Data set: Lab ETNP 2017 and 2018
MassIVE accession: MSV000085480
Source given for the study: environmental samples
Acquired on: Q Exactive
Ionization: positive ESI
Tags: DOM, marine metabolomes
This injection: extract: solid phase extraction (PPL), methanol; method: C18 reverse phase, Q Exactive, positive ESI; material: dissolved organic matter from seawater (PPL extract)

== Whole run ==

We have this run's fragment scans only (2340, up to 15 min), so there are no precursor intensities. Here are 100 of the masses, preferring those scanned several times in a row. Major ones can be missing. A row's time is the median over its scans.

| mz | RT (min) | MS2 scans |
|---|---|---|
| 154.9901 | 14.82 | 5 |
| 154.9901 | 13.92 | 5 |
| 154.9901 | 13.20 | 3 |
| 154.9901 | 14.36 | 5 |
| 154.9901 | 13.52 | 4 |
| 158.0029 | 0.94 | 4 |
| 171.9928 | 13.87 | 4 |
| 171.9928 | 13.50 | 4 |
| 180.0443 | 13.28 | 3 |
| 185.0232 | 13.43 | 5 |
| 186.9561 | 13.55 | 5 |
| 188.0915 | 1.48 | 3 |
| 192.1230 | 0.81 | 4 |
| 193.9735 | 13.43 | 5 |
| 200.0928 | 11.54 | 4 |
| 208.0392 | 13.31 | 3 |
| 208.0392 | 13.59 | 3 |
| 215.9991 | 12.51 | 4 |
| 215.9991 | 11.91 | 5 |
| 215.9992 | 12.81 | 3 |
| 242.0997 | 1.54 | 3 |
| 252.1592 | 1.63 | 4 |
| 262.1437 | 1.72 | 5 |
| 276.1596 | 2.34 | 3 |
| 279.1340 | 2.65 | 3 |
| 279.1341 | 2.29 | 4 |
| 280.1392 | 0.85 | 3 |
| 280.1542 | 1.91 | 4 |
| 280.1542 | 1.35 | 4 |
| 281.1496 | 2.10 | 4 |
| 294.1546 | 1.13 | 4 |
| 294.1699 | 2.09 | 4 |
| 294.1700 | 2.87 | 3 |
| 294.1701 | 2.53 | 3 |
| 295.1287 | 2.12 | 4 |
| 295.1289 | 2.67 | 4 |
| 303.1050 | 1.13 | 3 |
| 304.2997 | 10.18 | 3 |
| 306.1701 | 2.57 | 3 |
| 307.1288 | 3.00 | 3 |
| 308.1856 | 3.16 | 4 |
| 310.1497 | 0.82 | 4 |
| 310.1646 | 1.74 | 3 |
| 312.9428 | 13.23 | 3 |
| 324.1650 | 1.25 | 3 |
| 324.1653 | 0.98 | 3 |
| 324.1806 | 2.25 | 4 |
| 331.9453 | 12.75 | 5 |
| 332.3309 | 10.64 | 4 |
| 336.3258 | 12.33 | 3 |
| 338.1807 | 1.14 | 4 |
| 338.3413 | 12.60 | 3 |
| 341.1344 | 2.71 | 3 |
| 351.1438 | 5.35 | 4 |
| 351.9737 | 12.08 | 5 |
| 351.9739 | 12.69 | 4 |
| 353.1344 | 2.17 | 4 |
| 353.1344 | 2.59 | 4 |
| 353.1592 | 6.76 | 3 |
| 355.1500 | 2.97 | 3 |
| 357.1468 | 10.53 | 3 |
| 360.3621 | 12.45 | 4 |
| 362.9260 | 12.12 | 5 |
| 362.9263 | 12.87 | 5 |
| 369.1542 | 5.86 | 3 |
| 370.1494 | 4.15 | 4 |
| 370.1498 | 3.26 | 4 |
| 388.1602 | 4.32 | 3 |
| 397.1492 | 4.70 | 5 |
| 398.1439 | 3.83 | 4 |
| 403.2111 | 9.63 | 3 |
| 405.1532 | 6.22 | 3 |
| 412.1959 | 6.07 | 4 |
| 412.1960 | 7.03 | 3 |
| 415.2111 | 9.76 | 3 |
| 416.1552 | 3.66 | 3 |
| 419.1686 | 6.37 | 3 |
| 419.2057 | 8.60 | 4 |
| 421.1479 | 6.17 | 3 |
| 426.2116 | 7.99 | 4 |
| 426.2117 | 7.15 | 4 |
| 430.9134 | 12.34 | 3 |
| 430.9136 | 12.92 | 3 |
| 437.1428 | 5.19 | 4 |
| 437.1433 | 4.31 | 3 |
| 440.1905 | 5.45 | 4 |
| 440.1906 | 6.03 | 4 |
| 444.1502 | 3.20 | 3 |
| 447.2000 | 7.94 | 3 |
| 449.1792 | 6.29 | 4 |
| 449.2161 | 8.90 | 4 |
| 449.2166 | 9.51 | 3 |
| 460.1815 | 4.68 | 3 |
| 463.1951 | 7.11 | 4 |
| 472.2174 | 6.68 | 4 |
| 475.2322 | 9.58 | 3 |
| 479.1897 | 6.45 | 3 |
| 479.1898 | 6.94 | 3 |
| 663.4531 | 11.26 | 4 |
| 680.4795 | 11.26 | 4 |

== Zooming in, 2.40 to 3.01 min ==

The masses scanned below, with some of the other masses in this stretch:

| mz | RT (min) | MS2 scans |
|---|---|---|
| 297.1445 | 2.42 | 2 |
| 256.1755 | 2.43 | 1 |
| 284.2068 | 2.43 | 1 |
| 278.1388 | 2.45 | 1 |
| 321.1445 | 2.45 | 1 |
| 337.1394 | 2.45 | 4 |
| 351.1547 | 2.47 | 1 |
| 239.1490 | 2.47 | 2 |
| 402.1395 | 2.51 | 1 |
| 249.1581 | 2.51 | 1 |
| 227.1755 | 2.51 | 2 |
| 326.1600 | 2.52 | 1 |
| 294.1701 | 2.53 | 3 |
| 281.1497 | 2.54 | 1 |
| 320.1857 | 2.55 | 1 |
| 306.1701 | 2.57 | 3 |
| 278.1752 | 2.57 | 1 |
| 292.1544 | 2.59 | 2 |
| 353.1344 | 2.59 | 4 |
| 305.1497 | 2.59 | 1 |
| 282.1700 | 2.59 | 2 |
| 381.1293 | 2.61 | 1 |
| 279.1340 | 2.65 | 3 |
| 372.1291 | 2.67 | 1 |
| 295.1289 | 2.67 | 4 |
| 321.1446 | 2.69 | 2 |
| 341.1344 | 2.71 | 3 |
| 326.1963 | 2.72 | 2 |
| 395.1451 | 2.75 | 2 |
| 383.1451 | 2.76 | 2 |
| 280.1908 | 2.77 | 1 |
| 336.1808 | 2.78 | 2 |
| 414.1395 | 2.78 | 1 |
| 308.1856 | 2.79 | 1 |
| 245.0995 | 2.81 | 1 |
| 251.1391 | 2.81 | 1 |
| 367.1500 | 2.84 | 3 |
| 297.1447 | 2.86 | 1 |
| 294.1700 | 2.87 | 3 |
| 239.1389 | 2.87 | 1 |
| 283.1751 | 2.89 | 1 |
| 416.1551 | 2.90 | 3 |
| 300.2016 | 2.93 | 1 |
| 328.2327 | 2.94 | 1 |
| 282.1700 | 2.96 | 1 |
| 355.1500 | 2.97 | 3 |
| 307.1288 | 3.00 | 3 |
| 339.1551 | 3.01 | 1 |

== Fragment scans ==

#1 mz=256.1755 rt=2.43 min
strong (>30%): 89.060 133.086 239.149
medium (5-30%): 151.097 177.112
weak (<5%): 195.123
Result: Best structure, with high confidence: pentaethylene glycol, OCCOCCOCCOCCOCCO (C10H22O6, [M+NH4]+).
Assigned peaks:
89.060 C4H9O2+ (piece *CCOCCO)
133.086 C6H13O3+ (piece *CCOCCOCCO)
151.097 C6H15O4+ (piece *OCCOCCOCCO)
177.112 C8H17O4+ (piece *CCOCCOCCOCCO)
195.123 C8H19O5+ (piece *OCCOCCOCCOCCO)
239.149 C10H23O6+ loss of NH3
Possible structures for C10H22O6 [M+NH4]+ (probability):
0.91 pentaethylene glycol, OCCOCCOCCOCCOCCO
0.09 not listed

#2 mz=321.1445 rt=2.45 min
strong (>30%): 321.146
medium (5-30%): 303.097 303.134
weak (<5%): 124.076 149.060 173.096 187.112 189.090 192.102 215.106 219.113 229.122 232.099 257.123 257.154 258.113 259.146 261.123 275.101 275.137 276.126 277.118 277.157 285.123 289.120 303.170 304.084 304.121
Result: The ion is C16H21N2O5+. A better scan would help confirm this.
Assigned peaks:
124.076 C7H10NO+ loss of C9H11NO4
149.060 C9H9O2+ loss of C7H12N2O3
173.096 C12H13O+ loss of C4H8N2O4
187.112 C13H15O+ loss of C3H6N2O4
189.090 C12H13O2+ loss of C4H8N2O3
192.102 C11H14NO2+ loss of C5H7NO3
215.106 C14H15O2+ loss of C2H6N2O3
219.113 C12H15N2O2+ loss of C4H6O3
229.122 C15H17O2+ loss of CH4N2O3
232.099 C16H12N2+•
258.113 C15H16NO3+ loss of CH5NO2
261.123 C14H17N2O3+ loss of C2H4O2
277.118 C14H17N2O4+ loss of C2H4O
285.123 C16H17N2O3+ loss of 2 H2O
303.134 C16H19N2O4+ loss of H2O
321.146 C16H21N2O5+ precursor

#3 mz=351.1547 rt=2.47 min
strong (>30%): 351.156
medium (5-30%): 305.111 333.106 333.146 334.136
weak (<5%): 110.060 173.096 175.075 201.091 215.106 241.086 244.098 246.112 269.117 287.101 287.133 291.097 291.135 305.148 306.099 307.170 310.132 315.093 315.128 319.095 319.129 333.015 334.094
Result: The ion is C17H23N2O6+. A better scan would help confirm this.

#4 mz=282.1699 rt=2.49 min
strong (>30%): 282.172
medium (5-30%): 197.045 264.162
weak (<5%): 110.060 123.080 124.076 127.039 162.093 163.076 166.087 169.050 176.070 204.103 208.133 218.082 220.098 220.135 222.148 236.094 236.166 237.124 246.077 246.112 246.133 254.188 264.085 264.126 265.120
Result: Precursor loses CH2O2 to 236.166, C2H4O2 to 222.148. Fragments with one fitting formula: 169.050 C8H9O4+, 127.039 C6H7O3+, 124.076 C7H10NO+, 123.080 C8H11O+, 110.060 C6H8NO+.

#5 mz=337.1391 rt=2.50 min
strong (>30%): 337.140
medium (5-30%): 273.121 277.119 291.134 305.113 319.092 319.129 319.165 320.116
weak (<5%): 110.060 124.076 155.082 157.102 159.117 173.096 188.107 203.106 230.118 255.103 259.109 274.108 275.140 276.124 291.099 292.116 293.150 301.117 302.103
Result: Ion formula probably C16H21N2O6+.
Assigned peaks:
110.060 C6H8NO+
124.076 C7H10NO+
155.082 C7H11N2O2+ loss of C9H10O4
157.102 C12H13+ loss of C4H8N2O6
159.117 C12H15+ loss of C4H6N2O6
173.096 C12H13O+ loss of C4H8N2O5
188.107 C12H14NO+ loss of C4H7NO5
203.106 C13H15O2+ loss of C3H6N2O4
230.118 C14H16NO2+ loss of C2H5NO4
273.121 C12H19NO6+•
274.108 C15H16NO4+ loss of CH5NO2
276.124 C15H18NO4+ loss of CH3NO2
277.119 C14H17N2O4+ loss of C2H4O2
291.134 C15H19N2O4+ loss of CH2O2
293.150 C15H21N2O4+ loss of CO2
302.103 C16H16NO5+ loss of H2O + NH3
305.113 C15H17N2O5+ loss of CH4O
319.129 C16H19N2O5+ loss of H2O
337.140 C16H21N2O6+ precursor

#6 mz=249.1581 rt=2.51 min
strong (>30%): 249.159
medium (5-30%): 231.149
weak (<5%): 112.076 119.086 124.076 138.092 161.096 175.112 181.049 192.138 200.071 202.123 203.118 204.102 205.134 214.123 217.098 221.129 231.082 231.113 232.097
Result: Fragments with one fitting formula: 138.092 C8H12NO+, 112.076 C6H10NO+.

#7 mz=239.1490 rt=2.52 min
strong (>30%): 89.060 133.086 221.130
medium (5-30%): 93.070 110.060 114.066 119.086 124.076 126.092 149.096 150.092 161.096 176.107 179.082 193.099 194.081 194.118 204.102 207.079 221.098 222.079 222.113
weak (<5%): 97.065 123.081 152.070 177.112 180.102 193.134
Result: Comes out with scan 1, and the two masses fit one molecule, C10H22O6, as [M+NH4]+ there and [M+H]+ here. Going by this scan only: Fragments with one fitting formula: 150.092 C9H12NO+, 133.086 C6H13O3+, 126.092 C7H12NO+, 124.076 C7H10NO+, 114.066 C4H8N3O+, 110.060 C6H8NO+, 89.060 C4H9O2+. Often a marker: 133.086 (polyethylene glycol unit), 89.060 (polyethylene glycol unit); isomers are possible.

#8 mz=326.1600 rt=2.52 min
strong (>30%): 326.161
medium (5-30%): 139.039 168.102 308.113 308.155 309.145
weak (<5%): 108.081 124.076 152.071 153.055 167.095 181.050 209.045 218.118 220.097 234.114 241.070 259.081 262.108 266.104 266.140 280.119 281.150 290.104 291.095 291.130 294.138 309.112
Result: Precursor loses C2H6O to 280.119, C2H4O2 to 266.140. Fragments with one fitting formula: 168.102 C9H14NO2+, 153.055 C8H9O3+, 152.071 C8H10NO2+, 139.039 C7H7O3+, 124.076 C7H10NO+, 108.081 C7H10N+.

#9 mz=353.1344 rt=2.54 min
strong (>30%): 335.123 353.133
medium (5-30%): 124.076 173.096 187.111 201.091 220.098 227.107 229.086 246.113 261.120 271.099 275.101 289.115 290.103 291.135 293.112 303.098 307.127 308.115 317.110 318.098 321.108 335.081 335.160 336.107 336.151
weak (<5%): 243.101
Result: Ion formula probably C16H21N2O7+.
Assigned peaks:
124.076 C7H10NO+
173.096 C12H13O+ loss of C4H8N2O6
187.111 C13H15O+ loss of C3H6N2O6
201.091 C13H13O2+ loss of C3H8N2O5
227.107 C15H15O2+ loss of CH6N2O5
229.086 C14H13O3+ loss of C2H8N2O4
243.101 C15H15O3+ loss of CH6N2O4
246.113 C14H16NO3+ loss of C2H5NO4
290.103 C15H16NO5+ loss of CH5NO2
291.135 C15H19N2O4+ loss of CH2O3
293.112 C14H17N2O5+ loss of C2H4O2
303.098 C15H15N2O5+
318.098 C16H16NO6+ loss of H2O + NH3
321.108 C15H17N2O6+ loss of CH4O
335.123 C16H19N2O6+ loss of H2O
353.133 C16H21N2O7+ precursor

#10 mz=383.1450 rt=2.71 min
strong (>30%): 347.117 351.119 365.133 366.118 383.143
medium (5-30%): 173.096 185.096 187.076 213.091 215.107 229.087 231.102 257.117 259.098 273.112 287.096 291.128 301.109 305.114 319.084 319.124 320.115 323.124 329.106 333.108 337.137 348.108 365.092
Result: Ion formula probably C17H23N2O8+. A better scan would help confirm this.
Assigned peaks:
173.096 C12H13O+
185.096 C13H13O+ loss of C4H10N2O7
187.076 C12H11O2+ loss of C5H12N2O6
213.091 C14H13O2+ loss of C3H10N2O6
215.107 C14H15O2+ loss of C3H8N2O6
229.087 C14H13O3+ loss of C3H10N2O5
231.102 C14H15O3+ loss of C3H8N2O5
257.117 C16H17O3+ loss of CH6N2O5
273.112 C16H17O4+ loss of CH6N2O4
305.114 C15H17N2O5+ loss of C2H6O3
323.124 C15H19N2O6+ loss of C2H4O2
333.108 C16H17N2O6+
348.108 C17H18NO7+ loss of H2O + NH3
351.119 C16H19N2O7+ loss of CH4O
365.133 C17H21N2O7+ loss of H2O
366.118 C17H20NO8+ loss of NH3
383.143 C17H23N2O8+ precursor

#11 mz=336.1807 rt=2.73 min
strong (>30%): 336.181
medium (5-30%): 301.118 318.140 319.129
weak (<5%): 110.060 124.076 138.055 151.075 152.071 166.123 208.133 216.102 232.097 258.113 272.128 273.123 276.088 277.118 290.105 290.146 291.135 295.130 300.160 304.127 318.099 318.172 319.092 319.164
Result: Ion formula probably C18H26NO5+. A better scan would help confirm this.

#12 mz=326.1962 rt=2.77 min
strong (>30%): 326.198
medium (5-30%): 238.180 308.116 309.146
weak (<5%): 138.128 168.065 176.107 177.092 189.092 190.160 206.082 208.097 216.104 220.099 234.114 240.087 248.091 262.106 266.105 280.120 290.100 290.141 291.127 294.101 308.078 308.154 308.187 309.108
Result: Likely calcium adduct ion: CaC11H32N3O5+.

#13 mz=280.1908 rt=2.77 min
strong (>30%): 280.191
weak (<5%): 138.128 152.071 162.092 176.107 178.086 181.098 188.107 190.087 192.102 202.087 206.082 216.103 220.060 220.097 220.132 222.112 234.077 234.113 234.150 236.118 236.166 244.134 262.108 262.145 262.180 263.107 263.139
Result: Ion formula probably C16H26NO3+. A better scan would help confirm this.

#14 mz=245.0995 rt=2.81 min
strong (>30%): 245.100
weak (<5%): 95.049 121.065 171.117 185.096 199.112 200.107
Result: The ion is C9H18NaO6+. Another ion of the same compound would help confirm this.

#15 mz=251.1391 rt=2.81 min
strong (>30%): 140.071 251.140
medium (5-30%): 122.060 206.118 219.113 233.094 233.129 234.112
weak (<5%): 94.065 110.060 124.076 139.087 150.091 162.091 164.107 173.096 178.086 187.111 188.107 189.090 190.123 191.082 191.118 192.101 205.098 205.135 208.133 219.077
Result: Ion C13H19N2O3+, likely [M+H]+ of C13H18N2O3; structure open.
Assigned peaks:
94.065 C6H8N+ loss of C7H11NO3
122.060 C7H8NO+ loss of C6H11NO2
124.076 C7H10NO+ loss of C6H9NO2
139.087 C7H11N2O+ loss of C6H8O2
140.071 C7H10NO2+ loss of C6H9NO
162.091 C10H12NO+ loss of C3H7NO2
188.107 C12H14NO+ loss of CH5NO2
190.123 C12H16NO+ loss of CH3NO2
191.082 C10H11N2O2+ loss of C3H8O
191.118 C11H15N2O+ loss of C2H4O2
192.101 C11H14NO2+ loss of C2H5NO
205.098 C11H13N2O2+ loss of C2H6O
206.118 C12H16NO2+ loss of CH3NO
208.133 C12H18NO2+ loss of HNCO
219.113 C12H15N2O2+ loss of CH4O
233.129 C13H17N2O2+ loss of H2O
234.112 C13H16NO3+ loss of NH3
251.140 C13H19N2O3+ precursor
Possible structures for C13H18N2O3 [M+H]+ (probability):
0.14 Cladosin C (major tautomer), CC(C)=C1NC(=O)C(C(=N)C=CCC(C)O)=C1O
0.86 not listed

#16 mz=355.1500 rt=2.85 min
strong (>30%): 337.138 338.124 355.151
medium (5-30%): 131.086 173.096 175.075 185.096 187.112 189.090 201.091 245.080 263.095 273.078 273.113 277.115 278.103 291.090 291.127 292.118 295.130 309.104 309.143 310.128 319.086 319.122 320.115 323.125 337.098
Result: The ion is C16H23N2O7+. Another ion of the same compound would help confirm this.
Assigned peaks:
131.086 C10H11+
173.096 C12H13O+ loss of C4H10N2O6
175.075 C11H11O2+ loss of C5H12N2O5
185.096 C13H13O+ loss of C3H10N2O6
187.112 C13H15O+ loss of C3H8N2O6
201.091 C13H13O2+ loss of C3H10N2O5
245.080 C14H13O4+
278.103 C14H16NO5+ loss of C2H7NO2
292.118 C15H18NO5+ loss of CH5NO2
295.130 C14H19N2O5+ loss of C2H4O2
310.128 C15H20NO6+ loss of CH3NO
338.124 C16H20NO7+ loss of NH3
355.151 C16H23N2O7+ precursor

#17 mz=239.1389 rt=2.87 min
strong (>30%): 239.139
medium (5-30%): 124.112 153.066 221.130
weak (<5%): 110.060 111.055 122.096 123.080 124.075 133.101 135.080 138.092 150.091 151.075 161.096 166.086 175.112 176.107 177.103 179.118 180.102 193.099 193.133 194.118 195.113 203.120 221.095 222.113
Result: Ion C12H19N2O3+, likely [M+H]+ of C12H18N2O3; structure open.
Assigned peaks:
110.060 C6H8NO+ loss of C6H11NO2
111.055 C5H7N2O+ loss of C7H12O2
122.096 C8H12N+ loss of C4H7NO3
123.080 C8H11O+ loss of C4H8N2O2
124.075 C7H10NO+ loss of C5H9NO2
124.112 C8H14N+ loss of C4H5NO3
133.101 C10H13+ loss of C2H6N2O3
135.080 C9H11O+ loss of C3H8N2O2
138.092 C8H12NO+ loss of C4H7NO2
150.091 C9H12NO+ loss of C3H7NO2
151.075 C9H11O2+ loss of C3H8N2O
153.066 C7H9N2O2+ loss of C5H10O
161.096 C11H13O+ loss of CH6N2O2
166.086 C9H12NO2+ loss of C3H7NO
176.107 C11H14NO+ loss of CH5NO2
177.103 C10H13N2O+ loss of C2H6O2
179.118 C10H15N2O+ loss of C2H4O2
180.102 C10H14NO2+ loss of C2H5NO
193.133 C11H17N2O+ loss of CH2O2
194.118 C11H16NO2+ loss of CH3NO
195.113 C10H15N2O2+ loss of C2H4O
222.113 C12H16NO3+ loss of NH3
239.139 C12H19N2O3+ precursor

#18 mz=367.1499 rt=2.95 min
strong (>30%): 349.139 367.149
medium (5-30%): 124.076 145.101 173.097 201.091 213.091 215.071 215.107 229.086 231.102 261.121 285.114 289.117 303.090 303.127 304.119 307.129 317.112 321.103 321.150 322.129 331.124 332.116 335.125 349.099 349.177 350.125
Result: Ion formula probably C17H23N2O7+. A better scan would help confirm this.
Assigned peaks:
124.076 C7H10NO+
145.101 C11H13+
173.097 C12H13O+ loss of C5H10N2O6
201.091 C13H13O2+ loss of C4H10N2O5
213.091 C14H13O2+ loss of C3H10N2O5
215.071 C13H11O3+ loss of C4H12N2O4
215.107 C14H15O2+ loss of C3H8N2O5
229.086 C14H13O3+ loss of C3H10N2O4
231.102 C14H15O3+ loss of C3H8N2O4
304.119 C16H18NO5+ loss of CH5NO2
307.129 C15H19N2O5+ loss of C2H4O2
317.112 C16H17N2O5+
322.129 C16H20NO6+ loss of CH3NO
335.125 C16H19N2O6+ loss of CH4O
349.139 C17H21N2O6+ loss of H2O
367.149 C17H23N2O7+ precursor

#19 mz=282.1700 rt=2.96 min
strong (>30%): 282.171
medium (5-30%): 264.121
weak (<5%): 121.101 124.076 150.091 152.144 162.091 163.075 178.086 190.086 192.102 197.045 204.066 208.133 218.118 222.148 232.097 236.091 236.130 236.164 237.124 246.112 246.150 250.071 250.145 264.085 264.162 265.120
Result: Ion C15H24NO4+, likely [M+H]+ of C15H23NO4; structure open.

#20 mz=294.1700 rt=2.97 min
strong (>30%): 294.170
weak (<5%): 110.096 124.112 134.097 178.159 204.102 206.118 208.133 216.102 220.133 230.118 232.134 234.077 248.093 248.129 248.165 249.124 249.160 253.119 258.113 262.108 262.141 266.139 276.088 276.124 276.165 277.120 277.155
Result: Ion formula probably C16H24NO4+.
Assigned peaks:
110.096 C7H12N+ loss of C9H12O4
124.112 C8H14N+ loss of C8H10O4
134.097 C9H12N+ loss of C7H12O4
178.159 C12H20N+ loss of C4H4O4
204.102 C12H14NO2+ loss of C4H10O2
206.118 C12H16NO2+ loss of C4H8O2
208.133 C12H18NO2+ loss of C4H6O2
216.102 C13H14NO2+
220.133 C13H18NO2+ loss of C3H6O2
230.118 C14H16NO2+
232.134 C14H18NO2+ loss of C2H6O2
248.129 C14H18NO3+ loss of C2H6O
248.165 C15H22NO2+ loss of CH2O2
266.139 C14H20NO4+ loss of C2H4
294.170 C16H24NO4+ precursor

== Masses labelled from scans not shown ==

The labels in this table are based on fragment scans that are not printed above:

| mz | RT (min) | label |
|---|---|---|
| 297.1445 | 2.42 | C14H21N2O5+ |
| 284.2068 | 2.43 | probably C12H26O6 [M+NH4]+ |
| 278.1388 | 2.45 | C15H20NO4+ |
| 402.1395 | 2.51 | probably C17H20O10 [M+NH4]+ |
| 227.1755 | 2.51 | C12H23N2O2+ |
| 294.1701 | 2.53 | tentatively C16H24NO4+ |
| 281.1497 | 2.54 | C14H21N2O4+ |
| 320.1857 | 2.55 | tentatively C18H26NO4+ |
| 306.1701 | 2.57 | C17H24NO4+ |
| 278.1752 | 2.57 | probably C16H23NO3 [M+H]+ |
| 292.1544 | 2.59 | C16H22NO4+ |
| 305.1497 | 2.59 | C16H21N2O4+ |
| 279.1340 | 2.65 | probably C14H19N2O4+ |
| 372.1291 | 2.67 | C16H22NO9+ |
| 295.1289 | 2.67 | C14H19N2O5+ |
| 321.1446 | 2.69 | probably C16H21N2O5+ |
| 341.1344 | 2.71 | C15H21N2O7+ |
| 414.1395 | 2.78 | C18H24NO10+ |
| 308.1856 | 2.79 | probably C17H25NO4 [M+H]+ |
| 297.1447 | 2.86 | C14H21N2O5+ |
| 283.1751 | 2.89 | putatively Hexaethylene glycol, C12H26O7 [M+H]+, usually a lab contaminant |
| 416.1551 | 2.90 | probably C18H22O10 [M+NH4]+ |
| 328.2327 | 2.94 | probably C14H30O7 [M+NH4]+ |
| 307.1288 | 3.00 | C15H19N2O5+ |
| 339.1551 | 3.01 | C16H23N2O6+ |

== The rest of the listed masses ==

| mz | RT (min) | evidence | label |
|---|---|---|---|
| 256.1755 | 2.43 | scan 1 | pentaethylene glycol, C10H22O6 [M+NH4]+, usually a lab contaminant |
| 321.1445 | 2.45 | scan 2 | probably C16H21N2O5+ |
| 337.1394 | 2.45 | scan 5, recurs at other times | tentatively C16H21N2O6+ (perhaps background, or a peak's tail) |
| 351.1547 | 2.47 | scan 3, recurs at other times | probably C17H23N2O6+ (perhaps background, or a peak's tail) |
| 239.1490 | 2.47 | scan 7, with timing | probably [M+H]+ of the molecule that gives 256.1755 (pentaethylene glycol), usually a lab contaminant |
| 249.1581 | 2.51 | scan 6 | not assigned |
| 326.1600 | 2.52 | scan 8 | not assigned |
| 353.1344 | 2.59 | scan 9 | tentatively C16H21N2O7+ |
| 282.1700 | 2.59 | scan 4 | not assigned |
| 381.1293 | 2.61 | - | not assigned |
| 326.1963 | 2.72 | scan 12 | probably a calcium adduct ion |
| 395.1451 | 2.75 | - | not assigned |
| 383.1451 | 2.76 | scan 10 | tentatively C17H23N2O8+ |
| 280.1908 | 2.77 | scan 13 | tentatively C16H26NO3+ |
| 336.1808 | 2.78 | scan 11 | tentatively C18H26NO5+ |
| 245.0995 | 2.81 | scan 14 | probably C9H18NaO6+ |
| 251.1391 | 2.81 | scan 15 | probably C13H18N2O3 [M+H]+ |
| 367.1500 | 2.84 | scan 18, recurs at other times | tentatively C17H23N2O7+ (perhaps background, or a peak's tail) |
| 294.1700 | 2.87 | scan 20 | tentatively C16H24NO4+ |
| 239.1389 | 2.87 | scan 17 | probably C12H18N2O3 [M+H]+ |
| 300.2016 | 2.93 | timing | probably [M+NH4]+ of the molecule that gives 283.1751 (putatively Hexaethylene glycol), usually a lab contaminant |
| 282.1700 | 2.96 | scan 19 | probably C15H23NO4 [M+H]+ |
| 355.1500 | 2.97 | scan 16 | probably C16H23N2O7+ |

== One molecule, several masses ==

- At 2.43 min, 2 masses probably come from one molecule, pentaethylene glycol (C10H22O6), usually a lab contaminant: 256.1755 [M+NH4]+ and 239.1490 [M+H]+.
- At 2.89 min, 2 masses probably come from one molecule, putatively Hexaethylene glycol (C12H26O7), usually a lab contaminant: 283.1751 [M+H]+ and 300.2016 [M+NH4]+.